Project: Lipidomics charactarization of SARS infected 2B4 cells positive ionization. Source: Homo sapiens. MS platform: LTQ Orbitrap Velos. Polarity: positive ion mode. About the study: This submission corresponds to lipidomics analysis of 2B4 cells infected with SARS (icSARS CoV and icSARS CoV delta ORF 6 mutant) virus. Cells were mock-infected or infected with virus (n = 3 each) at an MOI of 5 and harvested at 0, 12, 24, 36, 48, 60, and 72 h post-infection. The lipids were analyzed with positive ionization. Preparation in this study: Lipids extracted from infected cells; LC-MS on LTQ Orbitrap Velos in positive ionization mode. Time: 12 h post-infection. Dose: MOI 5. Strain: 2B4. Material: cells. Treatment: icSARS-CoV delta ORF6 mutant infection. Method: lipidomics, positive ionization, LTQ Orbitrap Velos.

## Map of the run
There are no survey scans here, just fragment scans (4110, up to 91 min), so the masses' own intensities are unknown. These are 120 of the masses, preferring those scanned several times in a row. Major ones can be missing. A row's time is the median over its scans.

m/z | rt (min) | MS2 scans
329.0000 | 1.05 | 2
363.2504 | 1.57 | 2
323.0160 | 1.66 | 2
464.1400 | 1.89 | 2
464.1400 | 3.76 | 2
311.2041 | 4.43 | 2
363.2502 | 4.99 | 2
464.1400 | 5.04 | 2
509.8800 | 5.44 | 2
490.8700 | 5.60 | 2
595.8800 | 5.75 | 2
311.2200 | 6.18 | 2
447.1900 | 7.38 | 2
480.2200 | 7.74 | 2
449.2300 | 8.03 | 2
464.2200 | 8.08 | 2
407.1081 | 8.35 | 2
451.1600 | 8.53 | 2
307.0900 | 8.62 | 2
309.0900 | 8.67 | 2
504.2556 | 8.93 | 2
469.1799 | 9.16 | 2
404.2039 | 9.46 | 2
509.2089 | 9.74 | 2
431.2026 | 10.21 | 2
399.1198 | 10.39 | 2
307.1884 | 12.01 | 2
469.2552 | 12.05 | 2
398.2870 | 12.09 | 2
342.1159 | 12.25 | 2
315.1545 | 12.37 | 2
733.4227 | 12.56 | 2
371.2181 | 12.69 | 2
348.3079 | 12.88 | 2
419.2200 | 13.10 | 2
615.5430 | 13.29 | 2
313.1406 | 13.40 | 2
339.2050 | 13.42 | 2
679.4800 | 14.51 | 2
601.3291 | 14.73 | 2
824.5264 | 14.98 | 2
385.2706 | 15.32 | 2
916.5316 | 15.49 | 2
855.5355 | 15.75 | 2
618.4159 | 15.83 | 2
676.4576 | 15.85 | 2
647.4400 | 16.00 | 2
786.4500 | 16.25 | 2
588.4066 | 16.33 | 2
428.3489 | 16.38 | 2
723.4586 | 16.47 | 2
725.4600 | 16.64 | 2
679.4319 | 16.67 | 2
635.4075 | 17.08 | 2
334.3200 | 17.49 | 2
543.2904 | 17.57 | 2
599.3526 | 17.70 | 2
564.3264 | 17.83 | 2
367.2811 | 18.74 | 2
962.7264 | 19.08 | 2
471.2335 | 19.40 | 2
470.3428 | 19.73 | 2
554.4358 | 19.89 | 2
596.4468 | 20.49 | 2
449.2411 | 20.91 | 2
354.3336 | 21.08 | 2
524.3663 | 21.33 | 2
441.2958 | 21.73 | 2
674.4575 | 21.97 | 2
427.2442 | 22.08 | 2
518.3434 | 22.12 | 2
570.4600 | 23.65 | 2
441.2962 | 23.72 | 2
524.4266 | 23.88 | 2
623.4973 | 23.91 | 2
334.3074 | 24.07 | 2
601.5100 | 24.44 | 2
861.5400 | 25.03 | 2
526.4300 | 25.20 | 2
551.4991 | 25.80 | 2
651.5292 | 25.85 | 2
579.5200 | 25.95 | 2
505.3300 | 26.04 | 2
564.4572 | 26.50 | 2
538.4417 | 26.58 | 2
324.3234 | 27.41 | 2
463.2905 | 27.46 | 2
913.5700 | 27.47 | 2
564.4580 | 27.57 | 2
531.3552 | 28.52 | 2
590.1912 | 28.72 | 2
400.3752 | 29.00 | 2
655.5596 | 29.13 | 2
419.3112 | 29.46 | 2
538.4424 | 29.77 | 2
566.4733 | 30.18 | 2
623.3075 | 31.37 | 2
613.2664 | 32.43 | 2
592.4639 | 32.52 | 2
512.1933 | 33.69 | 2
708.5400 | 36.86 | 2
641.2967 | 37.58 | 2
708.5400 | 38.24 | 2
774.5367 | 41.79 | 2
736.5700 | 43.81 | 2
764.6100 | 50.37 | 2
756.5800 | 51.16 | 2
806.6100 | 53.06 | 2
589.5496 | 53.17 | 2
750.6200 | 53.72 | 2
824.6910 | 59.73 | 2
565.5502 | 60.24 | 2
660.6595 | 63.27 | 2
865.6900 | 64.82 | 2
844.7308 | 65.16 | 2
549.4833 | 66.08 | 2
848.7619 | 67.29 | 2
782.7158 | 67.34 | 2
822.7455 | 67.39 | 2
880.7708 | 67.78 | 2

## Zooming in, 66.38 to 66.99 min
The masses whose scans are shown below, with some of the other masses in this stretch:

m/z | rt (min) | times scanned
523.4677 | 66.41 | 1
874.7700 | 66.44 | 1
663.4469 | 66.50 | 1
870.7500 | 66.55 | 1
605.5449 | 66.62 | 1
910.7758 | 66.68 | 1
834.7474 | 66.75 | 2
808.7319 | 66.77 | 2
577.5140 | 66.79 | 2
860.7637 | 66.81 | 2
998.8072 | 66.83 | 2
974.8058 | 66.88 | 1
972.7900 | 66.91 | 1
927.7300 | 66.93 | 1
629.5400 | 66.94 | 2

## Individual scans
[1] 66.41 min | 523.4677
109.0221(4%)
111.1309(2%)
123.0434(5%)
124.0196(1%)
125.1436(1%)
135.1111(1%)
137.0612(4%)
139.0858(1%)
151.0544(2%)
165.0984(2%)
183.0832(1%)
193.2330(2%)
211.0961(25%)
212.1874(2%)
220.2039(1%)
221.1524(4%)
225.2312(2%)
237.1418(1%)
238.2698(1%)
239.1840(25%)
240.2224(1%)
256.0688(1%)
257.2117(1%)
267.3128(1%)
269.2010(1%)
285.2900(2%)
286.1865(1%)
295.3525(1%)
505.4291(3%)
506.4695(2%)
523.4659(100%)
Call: The ion is C33H63O4+. A better scan would help confirm this.

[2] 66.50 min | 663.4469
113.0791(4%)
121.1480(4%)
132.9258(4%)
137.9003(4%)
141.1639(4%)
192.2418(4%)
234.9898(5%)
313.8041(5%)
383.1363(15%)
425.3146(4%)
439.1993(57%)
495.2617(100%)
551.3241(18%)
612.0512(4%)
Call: Likely Tris(2,4-di-tert-butylphenyl)phosphate, CC(C)(C)c1ccc(OP(=O)(Oc2ccc(C(C)(C)C)cc2C(C)(C)C)Oc2ccc(C(C)(C)C)cc2C(C)(C)C)c(C(C)(C)C)c1 or a close isomer (C42H63O4P, [M+H]+). (p = 0.81).
Structure candidates for C42H63O4P [M+H]+, most likely first:
- 42% Tris(2,4-di-tert-butylphenyl)phosphate, CC(C)(C)c1ccc(OP(=O)(Oc2ccc(C(C)(C)C)cc2C(C)(C)C)Oc2ccc(C(C)(C)C)cc2C(C)(C)C)c(C(C)(C)C)c1
- 3% tris(3,5-ditert-butylphenyl) phosphate, CC(C)(C)c1cc(OP(=O)(Oc2cc(C(C)(C)C)cc(C(C)(C)C)c2)Oc2cc(C(C)(C)C)cc(C(C)(C)C)c2)cc(C(C)(C)C)c1
- 55% none of these
Assigned peaks:
- 551.3241 C34H48O4P+
- 495.2617 C30H40O4P+
- 439.1993 C26H32O4P+
- 425.3146 C25H46O3P+
- 383.1363 C22H24O4P+

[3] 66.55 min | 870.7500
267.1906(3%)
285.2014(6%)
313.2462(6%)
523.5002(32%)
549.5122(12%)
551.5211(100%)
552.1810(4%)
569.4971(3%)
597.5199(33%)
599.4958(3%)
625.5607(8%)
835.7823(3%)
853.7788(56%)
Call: The ion is C55H100NO6+. A better scan would help confirm this. (p = 0.94).
Assigned peaks:
- 597.5199 C40H69O3+

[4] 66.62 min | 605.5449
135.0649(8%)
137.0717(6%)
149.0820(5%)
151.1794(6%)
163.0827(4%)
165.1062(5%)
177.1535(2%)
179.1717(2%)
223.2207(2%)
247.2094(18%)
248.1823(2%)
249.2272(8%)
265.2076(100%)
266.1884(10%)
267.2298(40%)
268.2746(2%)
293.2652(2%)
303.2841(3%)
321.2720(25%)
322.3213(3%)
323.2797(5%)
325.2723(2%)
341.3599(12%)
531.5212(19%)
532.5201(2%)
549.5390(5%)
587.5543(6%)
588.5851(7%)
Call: The ion is C39H73O4+. A better scan would help confirm this.

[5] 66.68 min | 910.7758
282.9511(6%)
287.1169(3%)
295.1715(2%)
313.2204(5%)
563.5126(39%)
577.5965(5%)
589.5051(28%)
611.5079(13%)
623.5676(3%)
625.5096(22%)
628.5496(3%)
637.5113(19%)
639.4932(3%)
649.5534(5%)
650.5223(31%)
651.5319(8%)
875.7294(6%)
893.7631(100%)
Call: Ion formula probably C58H104NO6+. (p = 0.82).
Assigned peaks:
- 651.5319 C43H71O4+
- 650.5223 C43H70O4+•
- 649.5534 C44H73O3+
- 637.5113 C42H69O4+
- 589.5051 C37H67NO4+•
- 563.5126 C40H67O+

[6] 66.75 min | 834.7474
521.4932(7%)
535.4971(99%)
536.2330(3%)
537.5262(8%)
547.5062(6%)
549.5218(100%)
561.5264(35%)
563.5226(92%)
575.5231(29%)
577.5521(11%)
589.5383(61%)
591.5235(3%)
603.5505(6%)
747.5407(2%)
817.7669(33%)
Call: Ion formula probably C52H100NO6+. A better scan would help confirm this. (p = 0.70).
Assigned peaks:
- 603.5505 C36H75O6+
- 577.5521 C38H73O3+
- 549.5218 C36H69O3+
- 547.5062 C36H67O3+

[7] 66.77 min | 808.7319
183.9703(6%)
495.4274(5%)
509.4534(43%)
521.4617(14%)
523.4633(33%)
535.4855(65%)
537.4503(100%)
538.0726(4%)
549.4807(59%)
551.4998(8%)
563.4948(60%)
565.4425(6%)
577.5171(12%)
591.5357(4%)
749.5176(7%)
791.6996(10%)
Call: triacylglycerol; TG 47:1; C50H94O6; [M+NH4]+.
Assigned peaks:
- 577.5171 C37H69O4+
- 551.4998 C35H67O4+
- 549.4807 C35H65O4+
- 509.4534 C32H61O4+

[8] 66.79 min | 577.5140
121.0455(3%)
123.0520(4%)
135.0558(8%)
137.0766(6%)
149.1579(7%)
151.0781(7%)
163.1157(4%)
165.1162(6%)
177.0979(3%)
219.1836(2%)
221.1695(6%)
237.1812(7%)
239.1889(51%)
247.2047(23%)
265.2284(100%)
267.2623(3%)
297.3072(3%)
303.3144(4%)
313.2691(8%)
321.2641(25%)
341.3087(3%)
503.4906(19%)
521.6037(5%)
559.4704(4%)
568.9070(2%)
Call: The ion is C37H69O4+. A better scan would help confirm this.

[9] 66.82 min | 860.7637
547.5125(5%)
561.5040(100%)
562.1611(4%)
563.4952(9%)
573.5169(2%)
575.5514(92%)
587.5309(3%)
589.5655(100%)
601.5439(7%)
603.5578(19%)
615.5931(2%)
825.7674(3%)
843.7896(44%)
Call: The ion is C54H102NO6+. A better scan would help confirm this.

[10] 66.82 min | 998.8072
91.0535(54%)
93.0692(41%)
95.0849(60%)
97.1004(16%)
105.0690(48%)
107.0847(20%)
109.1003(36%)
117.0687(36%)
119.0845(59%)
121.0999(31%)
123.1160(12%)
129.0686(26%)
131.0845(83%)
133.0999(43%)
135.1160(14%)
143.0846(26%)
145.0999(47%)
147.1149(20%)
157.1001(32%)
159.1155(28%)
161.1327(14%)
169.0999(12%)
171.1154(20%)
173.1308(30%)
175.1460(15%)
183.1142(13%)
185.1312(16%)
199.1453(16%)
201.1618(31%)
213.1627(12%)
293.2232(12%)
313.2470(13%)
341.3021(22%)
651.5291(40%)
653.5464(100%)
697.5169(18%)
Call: triacylglycerol; TG 62:11; C65H104O6; [M+NH4]+. Only the total of carbons and double bonds is known.
Assigned peaks:
- 697.5169 C47H69O4+
- 653.5464 C43H73O4+
- 651.5291 C43H71O4+
- 341.3021 C21H41O3+
- 293.2232 C22H29+
- 213.1627 C16H21+
- 201.1618 C15H21+
- 185.1312 C14H17+
- 175.1460 C13H19+
- 173.1308 C13H17+
- 171.1154 C13H15+
- 169.0999 C13H13+
- 159.1155 C12H15+
- 157.1001 C12H13+
- 147.1149 C11H15+
- 145.0999 C11H13+
- 143.0846 C11H11+
- 135.1160 C10H15+
- 133.0999 C10H13+
- 131.0845 C10H11+
- 129.0686 C10H9+
- 123.1160 C9H15+
- 121.0999 C9H13+
- 119.0845 C9H11+
- 117.0687 C9H9+
- 109.1003 C8H13+
- 107.0847 C8H11+
- 105.0690 C8H9+
- 97.1004 C7H13+
- 95.0849 C7H11+
- 93.0692 C7H9+
- 91.0535 C7H7+

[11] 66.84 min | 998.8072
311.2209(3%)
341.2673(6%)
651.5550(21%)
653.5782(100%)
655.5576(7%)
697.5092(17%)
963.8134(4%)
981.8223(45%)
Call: Ion formula probably C65H108NO6+. A better scan would help confirm this.

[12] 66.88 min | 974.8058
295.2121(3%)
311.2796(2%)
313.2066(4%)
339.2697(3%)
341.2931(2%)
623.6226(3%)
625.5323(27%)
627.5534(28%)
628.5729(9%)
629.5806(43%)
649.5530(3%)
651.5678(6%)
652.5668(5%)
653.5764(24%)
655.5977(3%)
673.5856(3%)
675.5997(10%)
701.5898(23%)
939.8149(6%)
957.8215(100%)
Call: Ion formula probably C63H108NO6+. A better scan would help confirm this. (p = 0.79).
Assigned peaks:
- 701.5898 C44H79NO5+•
- 675.5997 C47H79O2+
- 651.5678 C44H75O3+
- 629.5806 C42H77O3+

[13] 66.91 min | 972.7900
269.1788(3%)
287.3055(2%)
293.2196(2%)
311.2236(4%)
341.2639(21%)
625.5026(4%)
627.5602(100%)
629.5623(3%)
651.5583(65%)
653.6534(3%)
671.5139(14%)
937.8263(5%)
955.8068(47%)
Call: The ion is C61H107NNaO6+. Another ion of the same compound would help confirm this.

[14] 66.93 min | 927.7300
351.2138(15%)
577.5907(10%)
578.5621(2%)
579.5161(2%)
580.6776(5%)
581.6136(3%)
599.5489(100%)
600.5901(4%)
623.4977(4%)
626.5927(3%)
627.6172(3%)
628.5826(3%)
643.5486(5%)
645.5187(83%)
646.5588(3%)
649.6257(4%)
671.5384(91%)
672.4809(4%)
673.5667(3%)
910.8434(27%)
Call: Ion formula probably C59H100NaO6+.
Assigned peaks:
- 351.2138 C20H31O5+

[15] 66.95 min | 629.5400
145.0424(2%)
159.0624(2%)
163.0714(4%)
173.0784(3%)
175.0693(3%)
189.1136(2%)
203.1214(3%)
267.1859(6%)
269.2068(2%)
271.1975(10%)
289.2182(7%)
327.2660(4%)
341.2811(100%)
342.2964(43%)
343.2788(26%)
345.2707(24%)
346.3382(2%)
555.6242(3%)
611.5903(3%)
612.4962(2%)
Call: Ion formula probably C41H71O4+. What was isolated is the M+2 isotope of that ion.

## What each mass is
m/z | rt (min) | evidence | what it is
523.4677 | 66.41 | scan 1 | probably C33H63O4+
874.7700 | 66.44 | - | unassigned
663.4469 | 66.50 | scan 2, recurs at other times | likely Tris(2,4-di-tert-butylphenyl)phosphate or an isomer, C42H63O4P [M+H]+, usually a lab contaminant (perhaps background, or a peak's tail)
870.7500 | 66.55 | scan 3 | probably C55H100NO6+
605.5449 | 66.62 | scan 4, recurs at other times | probably C39H73O4+ (perhaps background, or a peak's tail)
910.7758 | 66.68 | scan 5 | tentatively C58H104NO6+
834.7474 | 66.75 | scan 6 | tentatively C52H100NO6+
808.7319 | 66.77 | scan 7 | TG 47:1, C50H94O6 [M+NH4]+
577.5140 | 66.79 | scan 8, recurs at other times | probably C37H69O4+ (perhaps background, or a peak's tail)
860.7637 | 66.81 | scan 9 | probably C54H102NO6+
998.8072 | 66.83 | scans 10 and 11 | TG 62:11, C65H104O6 [M+NH4]+
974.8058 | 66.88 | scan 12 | tentatively C63H108NO6+
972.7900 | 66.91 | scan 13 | probably C61H107NNaO6+
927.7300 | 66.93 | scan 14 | tentatively C59H100NaO6+
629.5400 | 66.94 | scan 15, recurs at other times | perhaps an isotope peak of C41H71O4+ (perhaps background, or a peak's tail)